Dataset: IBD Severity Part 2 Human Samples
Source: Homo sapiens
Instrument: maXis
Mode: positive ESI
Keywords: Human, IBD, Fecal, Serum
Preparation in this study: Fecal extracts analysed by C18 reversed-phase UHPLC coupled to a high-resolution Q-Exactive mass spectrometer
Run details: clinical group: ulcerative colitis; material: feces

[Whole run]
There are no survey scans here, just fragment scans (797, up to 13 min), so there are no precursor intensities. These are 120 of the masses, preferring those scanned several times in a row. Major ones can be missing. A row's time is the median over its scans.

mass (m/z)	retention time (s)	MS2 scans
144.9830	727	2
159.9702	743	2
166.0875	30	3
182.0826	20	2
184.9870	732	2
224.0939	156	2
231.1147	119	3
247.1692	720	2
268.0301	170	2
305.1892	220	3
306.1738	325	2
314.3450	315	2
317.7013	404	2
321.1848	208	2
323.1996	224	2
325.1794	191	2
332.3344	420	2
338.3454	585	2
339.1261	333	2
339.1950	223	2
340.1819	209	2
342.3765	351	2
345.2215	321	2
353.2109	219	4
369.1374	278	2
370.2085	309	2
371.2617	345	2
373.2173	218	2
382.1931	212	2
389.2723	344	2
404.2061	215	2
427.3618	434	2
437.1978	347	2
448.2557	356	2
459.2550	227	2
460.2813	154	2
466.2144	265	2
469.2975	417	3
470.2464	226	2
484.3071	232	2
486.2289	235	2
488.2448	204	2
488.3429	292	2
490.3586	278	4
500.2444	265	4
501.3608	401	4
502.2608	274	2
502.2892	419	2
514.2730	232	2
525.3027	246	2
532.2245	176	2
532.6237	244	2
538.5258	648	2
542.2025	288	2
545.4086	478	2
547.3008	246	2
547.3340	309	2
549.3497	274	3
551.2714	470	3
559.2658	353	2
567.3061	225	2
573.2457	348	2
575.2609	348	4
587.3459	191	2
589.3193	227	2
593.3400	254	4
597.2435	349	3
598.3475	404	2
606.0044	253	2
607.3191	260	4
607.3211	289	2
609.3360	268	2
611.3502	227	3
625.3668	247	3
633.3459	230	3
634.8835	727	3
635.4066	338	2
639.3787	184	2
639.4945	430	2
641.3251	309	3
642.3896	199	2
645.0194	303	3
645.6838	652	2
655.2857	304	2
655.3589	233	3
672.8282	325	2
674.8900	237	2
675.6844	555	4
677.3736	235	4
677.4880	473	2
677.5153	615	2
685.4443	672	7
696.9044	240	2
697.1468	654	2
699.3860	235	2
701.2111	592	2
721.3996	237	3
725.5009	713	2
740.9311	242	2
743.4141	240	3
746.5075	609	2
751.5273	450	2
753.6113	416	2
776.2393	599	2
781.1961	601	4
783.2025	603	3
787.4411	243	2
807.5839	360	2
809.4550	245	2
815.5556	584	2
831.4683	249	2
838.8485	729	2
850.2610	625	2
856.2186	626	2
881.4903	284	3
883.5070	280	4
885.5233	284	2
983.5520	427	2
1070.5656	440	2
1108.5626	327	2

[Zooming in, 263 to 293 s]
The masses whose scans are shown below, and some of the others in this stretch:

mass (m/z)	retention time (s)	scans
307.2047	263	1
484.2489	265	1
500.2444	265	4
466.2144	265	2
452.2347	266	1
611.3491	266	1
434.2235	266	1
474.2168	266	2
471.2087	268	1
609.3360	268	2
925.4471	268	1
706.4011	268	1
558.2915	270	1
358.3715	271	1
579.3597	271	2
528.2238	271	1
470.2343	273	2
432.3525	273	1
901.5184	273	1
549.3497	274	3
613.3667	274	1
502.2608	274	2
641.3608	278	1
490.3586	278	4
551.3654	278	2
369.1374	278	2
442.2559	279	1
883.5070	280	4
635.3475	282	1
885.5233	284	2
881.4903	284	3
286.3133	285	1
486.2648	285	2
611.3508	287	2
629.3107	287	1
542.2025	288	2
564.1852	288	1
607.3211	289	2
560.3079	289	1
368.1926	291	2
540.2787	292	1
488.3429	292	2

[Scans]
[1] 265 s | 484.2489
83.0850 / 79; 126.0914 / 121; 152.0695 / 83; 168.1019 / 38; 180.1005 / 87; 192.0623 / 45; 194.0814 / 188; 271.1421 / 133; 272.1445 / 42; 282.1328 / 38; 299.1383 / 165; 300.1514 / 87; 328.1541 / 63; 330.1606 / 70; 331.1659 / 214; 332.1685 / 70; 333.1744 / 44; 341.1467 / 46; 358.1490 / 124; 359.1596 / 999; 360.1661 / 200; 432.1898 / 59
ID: Tentative composition C26H34N3O6+.
Fragment ions:
  83.0850 C6H11+
  126.0914 C7H12NO+
  152.0695 C8H10NO2+
  180.1005 C10H14NO2+
  194.0814 C10H12NO3+
  271.1421 C16H19N2O2+
  299.1383 C17H19N2O3+ loss of C9H15NO3
  300.1514 C13H22N3O5+ loss of C13H12O
  328.1541 C19H22NO4+ loss of C7H12N2O2
  341.1467 C19H21N2O4+ loss of C7H13NO2
  432.1898 C25H26N3O4+

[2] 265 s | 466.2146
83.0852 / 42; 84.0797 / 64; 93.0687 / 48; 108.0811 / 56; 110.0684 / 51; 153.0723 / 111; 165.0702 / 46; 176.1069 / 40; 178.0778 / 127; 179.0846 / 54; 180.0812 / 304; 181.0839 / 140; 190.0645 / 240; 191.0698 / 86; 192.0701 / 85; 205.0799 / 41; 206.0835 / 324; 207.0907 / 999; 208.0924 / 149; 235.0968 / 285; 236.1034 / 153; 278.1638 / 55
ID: Ion C24H28N5O5+, likely [M+H]+ of C24H27N5O5; structure open. Likely class: Carboxylic acids and derivatives. This scan alone may not settle the call.
Fragment ions:
  83.0852 C6H11+
  84.0797 C5H10N+
  93.0687 C7H9+
  108.0811 C7H10N+
  165.0702 C13H9+
  179.0846 C14H11+
  180.0812 C13H10N+
  190.0645 C14H8N+
  205.0799 C7H13N2O5+
  207.0907 C14H11N2+
  278.1638 C18H20N3+ loss of C6H8N2O5
Ranked candidates for C24H27N5O5 [M+H]+:
  CC(C)C(C(=O)O)N(Cc1ccc(-c2ccccc2-c2nn[nH]n2)cc1)C(=O)CCCC(=O)O (in silico), p=0.18
  none of these, p=0.82

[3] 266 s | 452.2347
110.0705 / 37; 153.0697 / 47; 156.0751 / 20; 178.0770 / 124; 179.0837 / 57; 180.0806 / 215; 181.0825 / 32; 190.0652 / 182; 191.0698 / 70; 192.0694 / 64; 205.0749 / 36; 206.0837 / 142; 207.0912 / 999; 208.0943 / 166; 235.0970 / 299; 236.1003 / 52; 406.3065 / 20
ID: C24H29N5O4, seen as [M+H]+; assigned to Valeryl-4-hydroxyvalsartan, CC(O)CCC(=O)N(Cc1ccc(-c2ccccc2-c2nn[nH]n2)cc1)C(C(=O)O)C(C)C. Likely class: Carboxylic acids and derivatives.
Fragment ions:
  153.0697 C12H9+
  179.0837 C14H11+
  180.0806 C13H10N+
  190.0652 C14H8N+
  207.0912 C14H11N2+
Ranked candidates for C24H29N5O4 [M+H]+:
  Valeryl-4-hydroxyvalsartan, CC(O)CCC(=O)N(Cc1ccc(-c2ccccc2-c2nn[nH]n2)cc1)C(C(=O)O)C(C)C, p=0.94
  none of these, p=0.06

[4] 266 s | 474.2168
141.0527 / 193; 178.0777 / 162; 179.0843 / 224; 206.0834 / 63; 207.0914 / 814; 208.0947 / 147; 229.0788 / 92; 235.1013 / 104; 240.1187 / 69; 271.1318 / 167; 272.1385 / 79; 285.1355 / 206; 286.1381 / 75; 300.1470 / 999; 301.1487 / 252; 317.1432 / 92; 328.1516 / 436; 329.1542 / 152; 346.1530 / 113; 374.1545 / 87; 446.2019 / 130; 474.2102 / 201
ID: Elutes with scan 3, and together they fit one molecule, C24H29N5O4, as [M+H]+ there and [M+Na]+ here. [M+Na]+ of C24H29N5O4, probably Valeryl-4-hydroxyvalsartan, CC(O)CCC(=O)N(Cc1ccc(-c2ccccc2-c2nn[nH]n2)cc1)C(C(=O)O)C(C)C. Likely class: Carboxylic acids and derivatives.
Fragment ions:
  179.0843 C14H11+
  207.0914 C14H11N2+
  235.1013 C10H16N2NaO3+
  317.1432 C15H22N2NaO4+ loss of C9H7N3
  328.1516 C18H19N5Na+ loss of C6H10O4
Ranked candidates for C24H29N5O4 [M+Na]+:
  Valeryl-4-hydroxyvalsartan, CC(O)CCC(=O)N(Cc1ccc(-c2ccccc2-c2nn[nH]n2)cc1)C(C(=O)O)C(C)C, p=0.71
  none of these, p=0.29

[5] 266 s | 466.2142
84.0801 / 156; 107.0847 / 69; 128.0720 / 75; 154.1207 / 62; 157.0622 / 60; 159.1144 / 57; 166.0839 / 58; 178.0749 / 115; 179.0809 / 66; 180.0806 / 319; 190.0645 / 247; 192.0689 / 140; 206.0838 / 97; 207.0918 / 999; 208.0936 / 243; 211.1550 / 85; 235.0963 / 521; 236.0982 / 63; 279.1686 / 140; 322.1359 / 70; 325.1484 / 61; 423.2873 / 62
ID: Ion C24H28N5O5+, likely [M+H]+ of C24H27N5O5; structure open. Likely class: Carboxylic acids and derivatives. This scan alone may not settle the call.
Fragment ions:
  84.0801 C5H10N+
  107.0847 C8H11+
  154.1207 C9H16NO+
  159.1144 C12H15+
  179.0809 C9H11N2O2+
  180.0806 C13H10N+
  190.0645 C14H8N+
  207.0918 C14H11N2+
  211.1550 C10H19N4O+
  279.1686 C15H23N2O3+ loss of C9H5N3O2
  322.1359 C15H20N3O5+ loss of C9H8N2
  325.1484 C14H21N4O5+ loss of C10H7N
Ranked candidates for C24H27N5O5 [M+H]+:
  CC(C)C(C(=O)O)N(Cc1ccc(-c2ccccc2-c2nn[nH]n2)cc1)C(=O)CCCC(=O)O (in silico), p=0.18
  none of these, p=0.82

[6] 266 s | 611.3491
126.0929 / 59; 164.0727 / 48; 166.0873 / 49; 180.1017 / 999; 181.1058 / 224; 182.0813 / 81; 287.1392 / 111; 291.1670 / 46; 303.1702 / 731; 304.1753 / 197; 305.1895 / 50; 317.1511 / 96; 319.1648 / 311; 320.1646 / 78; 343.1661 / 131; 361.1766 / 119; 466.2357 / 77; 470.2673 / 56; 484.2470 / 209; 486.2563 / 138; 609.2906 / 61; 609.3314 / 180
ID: Ion C33H47N4O7+, likely [M+H]+ of C33H46N4O7; structure open. This scan alone may not settle the call.
Fragment ions:
  180.1017 C10H14NO2+
  182.0813 C9H12NO3+
  305.1895 C22H25O+

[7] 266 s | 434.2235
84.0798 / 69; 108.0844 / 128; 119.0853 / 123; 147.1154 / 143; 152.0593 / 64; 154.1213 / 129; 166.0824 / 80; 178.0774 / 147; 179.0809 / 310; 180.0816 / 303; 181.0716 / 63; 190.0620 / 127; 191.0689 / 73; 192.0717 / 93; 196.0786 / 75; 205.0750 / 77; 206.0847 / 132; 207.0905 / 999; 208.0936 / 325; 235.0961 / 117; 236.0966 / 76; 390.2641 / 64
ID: Elutes with scan 3, and together they fit one molecule, C24H29N5O4, as [M+H]+ there and [M+H-H2O]+ here. The ion is then C24H28N5O3+.
Fragment ions:
  84.0798 C5H10N+
  119.0853 C9H11+
  147.1154 C11H15+
  154.1213 C9H16NO+
  179.0809 C9H11N2O2+
  180.0816 C13H10N+
  181.0716 C7H9N4O2+
  191.0689 C11H11O3+
  205.0750 C14H9N2+
  207.0905 C14H11N2+
  235.0961 C14H11N4+ loss of C10H17NO3

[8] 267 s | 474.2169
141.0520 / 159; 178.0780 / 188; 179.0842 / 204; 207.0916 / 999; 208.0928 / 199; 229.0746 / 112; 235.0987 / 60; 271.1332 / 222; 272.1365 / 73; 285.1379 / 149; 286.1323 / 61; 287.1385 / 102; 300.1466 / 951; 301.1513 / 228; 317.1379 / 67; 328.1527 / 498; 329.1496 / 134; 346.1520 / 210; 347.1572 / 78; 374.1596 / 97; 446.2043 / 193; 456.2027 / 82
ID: Comes out with scan 3, and the two masses fit one molecule, C24H29N5O4, as [M+H]+ there and [M+Na]+ here. [M+Na]+ of C24H29N5O4, probably Valeryl-4-hydroxyvalsartan, CC(O)CCC(=O)N(Cc1ccc(-c2ccccc2-c2nn[nH]n2)cc1)C(C(=O)O)C(C)C. Likely class: Carboxylic acids and derivatives.
Fragment ions:
  207.0916 C14H11N2+
  235.0987 C14H11N4+ from *Cc1ccc(-c2ccccc2-c2nn[nH]n2)cc1
  456.2027 C24H27N5NaO3+ loss of H2O
Ranked candidates for C24H29N5O4 [M+Na]+:
  Valeryl-4-hydroxyvalsartan, CC(O)CCC(=O)N(Cc1ccc(-c2ccccc2-c2nn[nH]n2)cc1)C(C(=O)O)C(C)C, p=0.72
  none of these, p=0.28

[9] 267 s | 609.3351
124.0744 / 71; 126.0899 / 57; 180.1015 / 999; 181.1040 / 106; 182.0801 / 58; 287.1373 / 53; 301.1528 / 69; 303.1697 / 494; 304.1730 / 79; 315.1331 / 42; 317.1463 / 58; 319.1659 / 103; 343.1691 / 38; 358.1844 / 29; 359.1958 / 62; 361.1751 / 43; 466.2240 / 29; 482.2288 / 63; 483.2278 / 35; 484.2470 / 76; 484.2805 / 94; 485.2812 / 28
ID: Ion C33H45N4O7+, likely [M+H]+ of C33H44N4O7; structure open. Likely class: Tetrapyrroles and derivatives.
Fragment ions:
  124.0744 C7H10NO+
  126.0899 C7H12NO+
  180.1015 C10H14NO2+
  182.0801 C9H12NO3+
  287.1373 C16H19N2O3+
  301.1528 C17H21N2O3+

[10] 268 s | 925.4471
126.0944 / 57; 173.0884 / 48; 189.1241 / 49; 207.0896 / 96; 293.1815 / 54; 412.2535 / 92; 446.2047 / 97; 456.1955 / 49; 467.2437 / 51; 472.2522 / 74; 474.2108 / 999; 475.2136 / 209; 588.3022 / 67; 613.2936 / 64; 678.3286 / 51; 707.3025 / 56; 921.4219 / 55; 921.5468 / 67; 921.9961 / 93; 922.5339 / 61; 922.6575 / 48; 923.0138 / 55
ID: Elutes with scan 3, and the two masses fit one molecule, C24H29N5O4, as [M+H]+ there and [2M+Na]+ here. Tentatively Valeryl-4-hydroxyvalsartan, CC(O)CCC(=O)N(Cc1ccc(-c2ccccc2-c2nn[nH]n2)cc1)C(C(=O)O)C(C)C (C24H29N5O4, [2M+Na]+). Likely class: Carboxylic acids and derivatives. Another ion of the same compound would help confirm this.

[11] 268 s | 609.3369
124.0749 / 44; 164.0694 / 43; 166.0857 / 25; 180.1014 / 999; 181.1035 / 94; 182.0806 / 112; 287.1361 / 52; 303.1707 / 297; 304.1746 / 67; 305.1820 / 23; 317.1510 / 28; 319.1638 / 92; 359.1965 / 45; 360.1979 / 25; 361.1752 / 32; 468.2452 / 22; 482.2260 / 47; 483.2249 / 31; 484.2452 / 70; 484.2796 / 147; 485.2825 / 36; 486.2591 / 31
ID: Ion C33H45N4O7+, likely [M+H]+ of C33H44N4O7; structure open. Likely class: Tetrapyrroles and derivatives. This scan alone may not settle the call.
Fragment ions:
  124.0749 C7H10NO+
  164.0694 C9H10NO2+
  180.1014 C10H14NO2+
  182.0806 C9H12NO3+
Ranked candidates for C33H44N4O7 [M+H]+:
  CCC1=C(C)C(Cc2[nH]c(Cc3[nH]c(CC4NC(=O)C(C)=C4CCO)c(C)c3CCC(=O)O)c(CCC(=O)O)c2C)NC1=O, p=0.25
  CC=C1C(=O)NC(Cc2[nH]c(Cc3[nH]c(=CC4NC(=O)C(C)C4CC)c(=CO)c3CCC(=O)O)c(CCC(=O)O)c2C)C1C, p=0.03
  CCC1C(=O)NC(Cc2[nH]c(Cc3[nH]c(C=C4NC(=O)C(C)C4CC)c(C)c3CCC(=O)O)c(CCC(=O)O)c2C)C1=CO, p=0.03
  none of these, p=0.69

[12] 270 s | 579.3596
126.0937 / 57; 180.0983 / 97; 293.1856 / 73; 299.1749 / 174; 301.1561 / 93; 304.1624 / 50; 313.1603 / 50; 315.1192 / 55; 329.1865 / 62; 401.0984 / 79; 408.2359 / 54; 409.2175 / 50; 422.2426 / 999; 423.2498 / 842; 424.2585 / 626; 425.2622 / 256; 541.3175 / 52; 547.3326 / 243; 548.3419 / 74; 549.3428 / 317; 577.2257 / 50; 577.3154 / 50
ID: Tentative composition C33H47N4O5+. This scan alone may not settle the call.
Fragment ions:
  304.1624 C16H22N3O3+
  409.2175 C23H29N4O3+ loss of C10H18O2
  423.2498 C27H35O4+ loss of C6H12N4O
  549.3428 C32H45N4O4+ loss of CH2O

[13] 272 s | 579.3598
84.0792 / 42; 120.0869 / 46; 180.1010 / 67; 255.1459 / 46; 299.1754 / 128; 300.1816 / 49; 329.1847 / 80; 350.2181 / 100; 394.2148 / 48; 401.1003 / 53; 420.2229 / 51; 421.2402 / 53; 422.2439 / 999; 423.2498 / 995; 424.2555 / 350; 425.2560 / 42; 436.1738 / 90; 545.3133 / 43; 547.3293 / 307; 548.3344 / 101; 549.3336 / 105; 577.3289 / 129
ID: Tentative composition C33H47N4O5+.
Fragment ions:
  84.0792 C5H10N+
  180.1010 C10H14NO2+
  394.2148 C23H28N3O3+ loss of C10H19NO2
  420.2229 C25H30N3O3+ loss of C8H17NO2
  421.2402 C21H33N4O5+ loss of C12H14
  423.2498 C27H35O4+ loss of C6H12N4O
  545.3133 C32H41N4O4+
  547.3293 C32H43N4O4+ loss of CH4O

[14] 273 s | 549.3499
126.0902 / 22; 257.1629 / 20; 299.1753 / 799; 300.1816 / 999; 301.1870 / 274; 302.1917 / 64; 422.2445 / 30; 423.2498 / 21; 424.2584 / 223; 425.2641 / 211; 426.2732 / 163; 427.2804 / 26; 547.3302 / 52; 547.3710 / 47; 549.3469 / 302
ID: Ion C32H45N4O4+, likely [M+H]+ of C32H44N4O4; structure open. Likely class: Tetrapyrroles and derivatives. This scan alone may not settle the call.
Fragment ions:
  425.2641 C27H37O4+ loss of C5H8N4

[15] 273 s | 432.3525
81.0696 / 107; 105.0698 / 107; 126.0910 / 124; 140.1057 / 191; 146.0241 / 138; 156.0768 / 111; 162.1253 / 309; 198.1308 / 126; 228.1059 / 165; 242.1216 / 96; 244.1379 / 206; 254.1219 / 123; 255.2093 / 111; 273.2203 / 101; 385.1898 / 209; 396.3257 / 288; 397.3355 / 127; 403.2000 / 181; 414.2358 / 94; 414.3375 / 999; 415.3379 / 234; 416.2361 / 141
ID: Composition C27H46NO3+; not identified further. This scan alone may not settle the call.
Fragment ions:
  81.0696 C6H9+
  105.0698 C8H9+
  126.0910 C7H12NO+
  140.1057 C8H14NO+
  162.1253 C11H16N+
  255.2093 C19H27+ loss of C8H19NO3
  273.2203 C19H29O+ loss of C8H17NO2
  396.3257 C27H42NO+ loss of 2 H2O
  414.3375 C27H44NO2+ loss of H2O

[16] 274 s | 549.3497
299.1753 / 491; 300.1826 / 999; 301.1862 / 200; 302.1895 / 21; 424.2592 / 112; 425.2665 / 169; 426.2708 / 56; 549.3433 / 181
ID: Ion C32H45N4O4+, likely [M+H]+ of C32H44N4O4; structure open. Likely class: Tetrapyrroles and derivatives. This scan alone may not settle the call.
Fragment ions:
  425.2665 C27H37O4+ loss of C5H8N4
  549.3433 precursor

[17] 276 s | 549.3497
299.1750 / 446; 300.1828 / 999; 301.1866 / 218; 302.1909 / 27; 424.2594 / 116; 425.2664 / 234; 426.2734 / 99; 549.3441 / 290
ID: Ion C32H45N4O4+, likely [M+H]+ of C32H44N4O4; structure open. Likely class: Tetrapyrroles and derivatives. This scan alone may not settle the call.
Fragment ions:
  425.2664 C27H37O4+ loss of C5H8N4
  549.3441 precursor

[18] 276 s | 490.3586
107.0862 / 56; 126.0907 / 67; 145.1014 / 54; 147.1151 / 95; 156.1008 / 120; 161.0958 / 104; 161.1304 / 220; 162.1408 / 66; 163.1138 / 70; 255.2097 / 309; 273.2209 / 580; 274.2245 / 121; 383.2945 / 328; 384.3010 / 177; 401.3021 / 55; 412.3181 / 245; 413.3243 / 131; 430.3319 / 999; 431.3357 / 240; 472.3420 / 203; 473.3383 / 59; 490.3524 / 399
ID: Tentative composition C29H48NO5+. This scan alone may not settle the call.
Fragment ions:
  107.0862 C8H11+
  126.0907 C7H12NO+
  145.1014 C11H13+
  147.1151 C11H15+
  156.1008 C8H14NO2+
  161.0958 C11H13O+
  161.1304 C12H17+
  255.2097 C19H27+
  273.2209 C19H29O+
  383.2945 C26H39O2+ loss of C3H9NO3
  401.3021 C26H41O3+ loss of C3H7NO2
  412.3181 C27H42NO2+ loss of C2H6O3
  413.3243 C24H45O5+ loss of C5H3N
  430.3319 C27H44NO3+ loss of C2H4O2
  472.3420 C29H46NO4+ loss of H2O
  490.3524 precursor

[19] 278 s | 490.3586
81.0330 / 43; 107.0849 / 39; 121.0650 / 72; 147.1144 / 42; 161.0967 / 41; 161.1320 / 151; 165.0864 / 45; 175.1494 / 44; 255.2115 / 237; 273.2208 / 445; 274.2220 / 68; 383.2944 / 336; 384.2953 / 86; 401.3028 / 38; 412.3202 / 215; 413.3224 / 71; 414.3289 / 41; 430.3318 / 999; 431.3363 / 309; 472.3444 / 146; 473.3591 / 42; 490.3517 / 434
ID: Tentative composition C29H48NO5+. This scan alone may not settle the call.
Fragment ions:
  81.0330 C5H5O+
  121.0650 C8H9O+
  147.1144 C11H15+
  161.0967 C11H13O+
  161.1320 C12H17+
  255.2115 C19H27+
  273.2208 C19H29O+
  383.2944 C26H39O2+ loss of C3H9NO3
  412.3202 C27H42NO2+ loss of C2H6O3
  430.3318 C27H44NO3+ loss of C2H4O2
  472.3444 C29H46NO4+ loss of H2O
  490.3517 precursor

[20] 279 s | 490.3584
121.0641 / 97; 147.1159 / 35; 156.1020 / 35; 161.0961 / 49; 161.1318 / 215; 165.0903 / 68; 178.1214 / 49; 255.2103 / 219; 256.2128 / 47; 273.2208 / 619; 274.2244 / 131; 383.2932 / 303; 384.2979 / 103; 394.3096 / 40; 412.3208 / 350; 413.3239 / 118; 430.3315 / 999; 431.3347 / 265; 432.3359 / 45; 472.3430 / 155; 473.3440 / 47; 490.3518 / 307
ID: Tentative composition C29H48NO5+. This scan alone may not settle the call.
Fragment ions:
  121.0641 C8H9O+
  161.0961 C11H13O+
  161.1318 C12H17+
  165.0903 C10H13O2+
  178.1214 C11H16NO+
  255.2103 C19H27+
  273.2208 C19H29O+
  383.2932 C26H39O2+ loss of C3H9NO3
  394.3096 C27H40NO+
  412.3208 C27H42NO2+ loss of C2H6O3
  430.3315 C27H44NO3+ loss of C2H4O2
  472.3430 C29H46NO4+ loss of H2O
  490.3518 precursor

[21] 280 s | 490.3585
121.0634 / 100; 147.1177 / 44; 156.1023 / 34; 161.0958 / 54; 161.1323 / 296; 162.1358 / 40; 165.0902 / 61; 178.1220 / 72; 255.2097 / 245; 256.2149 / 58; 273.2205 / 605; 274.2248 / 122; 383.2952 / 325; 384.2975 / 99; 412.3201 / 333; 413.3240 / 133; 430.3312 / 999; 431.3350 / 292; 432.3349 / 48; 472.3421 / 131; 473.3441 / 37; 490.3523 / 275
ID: Tentative composition C29H48NO5+. This scan alone may not settle the call.
Fragment ions:
  121.0634 C8H9O+
  147.1177 C11H15+
  161.0958 C11H13O+
  161.1323 C12H17+
  165.0902 C10H13O2+
  178.1220 C11H16NO+
  255.2097 C19H27+
  273.2205 C19H29O+
  383.2952 C26H39O2+ loss of C3H9NO3
  412.3201 C27H42NO2+ loss of C2H6O3
  430.3312 C27H44NO3+ loss of C2H4O2
  472.3421 C29H46NO4+ loss of H2O
  490.3523 precursor

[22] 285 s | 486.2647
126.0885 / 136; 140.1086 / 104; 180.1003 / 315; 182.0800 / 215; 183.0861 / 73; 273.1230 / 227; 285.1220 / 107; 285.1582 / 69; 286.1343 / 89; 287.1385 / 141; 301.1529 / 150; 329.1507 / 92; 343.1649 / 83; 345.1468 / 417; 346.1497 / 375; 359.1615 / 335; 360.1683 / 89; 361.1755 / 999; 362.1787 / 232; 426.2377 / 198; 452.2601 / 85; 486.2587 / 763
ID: Ion C26H36N3O6+, likely [M+H]+ of C26H35N3O6; structure open.
Fragment ions:
  180.1003 C10H14NO2+
  182.0800 C9H12NO3+
  273.1230 C15H17N2O3+
  285.1220 C16H17N2O3+
  285.1582 C17H21N2O2+
  287.1385 C16H19N2O3+ loss of C10H17NO3
  301.1529 C17H21N2O3+ loss of C9H15NO3
  345.1468 C23H21O3+
  426.2377 C24H32N3O4+ loss of C2H4O2
  486.2587 precursor

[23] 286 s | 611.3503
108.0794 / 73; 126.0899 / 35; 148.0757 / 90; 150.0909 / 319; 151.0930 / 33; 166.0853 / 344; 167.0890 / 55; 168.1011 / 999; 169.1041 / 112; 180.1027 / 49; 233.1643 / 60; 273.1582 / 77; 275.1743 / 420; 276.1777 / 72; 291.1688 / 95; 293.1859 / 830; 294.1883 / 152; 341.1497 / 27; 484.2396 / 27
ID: Tentative composition C33H47N4O7+. Likely class: Tetrapyrroles and derivatives.
Fragment ions:
  108.0794 C7H10N+
  148.0757 C9H10NO+
  150.0909 C9H12NO+
  166.0853 C9H12NO2+
  168.1011 C9H14NO2+
  180.1027 C10H14NO2+
  233.1643 C14H21N2O+
  273.1582 C16H21N2O2+
  275.1743 C16H23N2O2+
  291.1688 C16H23N2O3+

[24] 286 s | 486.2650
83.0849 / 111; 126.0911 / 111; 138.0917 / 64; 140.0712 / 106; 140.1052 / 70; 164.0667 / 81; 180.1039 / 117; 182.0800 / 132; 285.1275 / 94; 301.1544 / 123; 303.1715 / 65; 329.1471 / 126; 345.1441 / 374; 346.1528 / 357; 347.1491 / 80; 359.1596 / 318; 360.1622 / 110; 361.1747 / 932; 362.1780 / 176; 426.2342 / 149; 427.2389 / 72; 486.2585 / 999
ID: Ion C26H36N3O6+, likely [M+H]+ of C26H35N3O6; structure open.
Fragment ions:
  83.0849 C6H11+
  126.0911 C7H12NO+
  138.0917 C8H12NO+
  140.0712 C7H10NO2+
  140.1052 C8H14NO+
  164.0667 C4H10N3O4+
  182.0800 C9H12NO3+
  301.1544 C17H21N2O3+ loss of C9H15NO3
  329.1471 C18H21N2O4+ loss of C8H15NO2
  426.2342 C24H32N3O4+ loss of C2H4O2
  486.2585 precursor

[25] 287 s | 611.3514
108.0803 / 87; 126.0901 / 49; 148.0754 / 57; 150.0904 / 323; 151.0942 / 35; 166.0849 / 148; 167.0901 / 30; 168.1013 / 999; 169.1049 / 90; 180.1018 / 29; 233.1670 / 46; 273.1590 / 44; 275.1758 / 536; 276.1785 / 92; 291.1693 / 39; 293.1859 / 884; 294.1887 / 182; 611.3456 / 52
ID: Tentative composition C33H47N4O7+. Likely class: Tetrapyrroles and derivatives.
Fragment ions:
  108.0803 C7H10N+
  126.0901 C7H12NO+
  148.0754 C9H10NO+
  150.0904 C9H12NO+
  166.0849 C9H12NO2+
  168.1013 C9H14NO2+
  611.3456 precursor

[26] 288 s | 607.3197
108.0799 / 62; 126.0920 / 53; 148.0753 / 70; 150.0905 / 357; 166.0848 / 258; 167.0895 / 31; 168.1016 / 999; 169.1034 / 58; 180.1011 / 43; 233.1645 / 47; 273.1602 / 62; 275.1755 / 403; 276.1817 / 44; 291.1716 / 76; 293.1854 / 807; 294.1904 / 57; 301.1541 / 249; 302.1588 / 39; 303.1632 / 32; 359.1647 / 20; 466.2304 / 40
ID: Ion C33H43N4O7+, likely [M+H]+ of C33H42N4O7; structure open.
Fragment ions:
  108.0799 C7H10N+
  126.0920 C7H12NO+
  148.0753 C9H10NO+
  150.0905 C9H12NO+
  166.0848 C9H12NO2+
  168.1016 C9H14NO2+
  180.1011 C10H14NO2+
  233.1645 C14H21N2O+

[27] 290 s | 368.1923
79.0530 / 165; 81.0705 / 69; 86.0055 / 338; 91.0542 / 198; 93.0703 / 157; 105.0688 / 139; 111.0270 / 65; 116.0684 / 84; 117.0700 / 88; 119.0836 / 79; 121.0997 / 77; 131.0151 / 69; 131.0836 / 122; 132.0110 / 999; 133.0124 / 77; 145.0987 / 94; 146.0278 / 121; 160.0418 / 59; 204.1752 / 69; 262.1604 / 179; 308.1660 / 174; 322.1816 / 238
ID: Ion C19H30NO4S+, likely [M+H]+ of C19H29NO4S; structure open.
Fragment ions:
  79.0530 C6H7+
  81.0705 C6H9+
  86.0055 C3H4NS+
  91.0542 C7H7+
  93.0703 C7H9+
  105.0688 C8H9+
  111.0270 C6H7S+
  116.0684 C5H10NO2+
  117.0700 C9H9+
  119.0836 C9H11+
  121.0997 C9H13+
  131.0151 C5H7O2S+
  131.0836 C10H11+
  132.0110 C4H6NO2S+
  145.0987 C11H13+
  146.0278 C5H8NO2S+
  160.0418 C6H10NO2S+
  308.1660 C17H26NO2S+ loss of C2H4O2
  322.1816 C18H28NO2S+ loss of CH2O2

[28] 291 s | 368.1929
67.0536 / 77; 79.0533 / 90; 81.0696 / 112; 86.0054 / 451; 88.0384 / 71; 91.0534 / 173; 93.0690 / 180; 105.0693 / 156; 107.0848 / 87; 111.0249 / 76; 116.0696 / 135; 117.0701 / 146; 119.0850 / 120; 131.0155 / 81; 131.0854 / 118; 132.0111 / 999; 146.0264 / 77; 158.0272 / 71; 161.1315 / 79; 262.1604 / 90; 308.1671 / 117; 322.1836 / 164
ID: Ion C19H30NO4S+, likely [M+H]+ of C19H29NO4S; structure open.
Fragment ions:
  67.0536 C5H7+
  79.0533 C6H7+
  81.0696 C6H9+
  86.0054 C3H4NS+
  88.0384 C3H6NO2+
  91.0534 C7H7+
  93.0690 C7H9+
  105.0693 C8H9+
  107.0848 C8H11+
  111.0249 C6H7S+
  116.0696 C5H10NO2+
  117.0701 C9H9+
  119.0850 C9H11+
  131.0155 C5H7O2S+
  131.0854 C10H11+
  132.0111 C4H6NO2S+
  146.0264 C5H8NO2S+
  158.0272 C6H8NO2S+
  161.1315 C12H17+
  308.1671 C17H26NO2S+ loss of C2H4O2
  322.1836 C18H28NO2S+ loss of CH2O2

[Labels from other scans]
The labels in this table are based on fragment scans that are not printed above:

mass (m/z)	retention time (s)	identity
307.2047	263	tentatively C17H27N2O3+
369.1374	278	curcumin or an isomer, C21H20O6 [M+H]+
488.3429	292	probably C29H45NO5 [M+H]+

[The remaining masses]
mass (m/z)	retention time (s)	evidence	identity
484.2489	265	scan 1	tentatively C26H34N3O6+
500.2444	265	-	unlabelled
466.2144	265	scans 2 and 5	probably C24H27N5O5 [M+H]+
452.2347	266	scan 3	Valeryl-4-hydroxyvalsartan, C24H29N5O4 [M+H]+
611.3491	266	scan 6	probably C33H46N4O7 [M+H]+
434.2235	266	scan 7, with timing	probably [M+H-H2O]+ of the molecule that gives 452.2347 (Valeryl-4-hydroxyvalsartan)
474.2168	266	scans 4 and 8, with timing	probably [M+Na]+ of the molecule that gives 452.2347 (Valeryl-4-hydroxyvalsartan)
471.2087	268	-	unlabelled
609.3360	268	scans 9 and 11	probably C33H44N4O7 [M+H]+
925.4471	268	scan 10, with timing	probably [2M+Na]+ of the molecule that gives 452.2347 (Valeryl-4-hydroxyvalsartan)
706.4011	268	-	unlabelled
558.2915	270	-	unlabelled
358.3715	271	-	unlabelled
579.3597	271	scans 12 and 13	tentatively C33H47N4O5+
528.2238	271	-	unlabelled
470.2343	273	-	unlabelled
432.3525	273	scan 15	probably C27H46NO3+
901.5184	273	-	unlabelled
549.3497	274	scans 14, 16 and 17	probably C32H44N4O4 [M+H]+
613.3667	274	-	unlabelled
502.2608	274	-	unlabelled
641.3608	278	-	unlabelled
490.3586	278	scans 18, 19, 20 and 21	tentatively C29H48NO5+
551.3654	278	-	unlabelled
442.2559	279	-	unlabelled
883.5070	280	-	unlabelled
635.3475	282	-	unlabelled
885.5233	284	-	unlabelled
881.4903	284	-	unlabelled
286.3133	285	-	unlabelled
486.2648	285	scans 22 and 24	probably C26H35N3O6 [M+H]+
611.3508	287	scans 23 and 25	tentatively C33H47N4O7+
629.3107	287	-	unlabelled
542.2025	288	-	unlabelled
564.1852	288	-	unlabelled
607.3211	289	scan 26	probably C33H42N4O7 [M+H]+
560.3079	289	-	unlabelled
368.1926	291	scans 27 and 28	probably C19H29NO4S [M+H]+
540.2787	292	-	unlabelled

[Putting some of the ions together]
- At 266 s, 4 masses probably come from one molecule, Valeryl-4-hydroxyvalsartan (C24H29N5O4): 452.2347 [M+H]+, 474.2168 [M+Na]+, 434.2235 [M+H-H2O]+ and 925.4471 [2M+Na]+.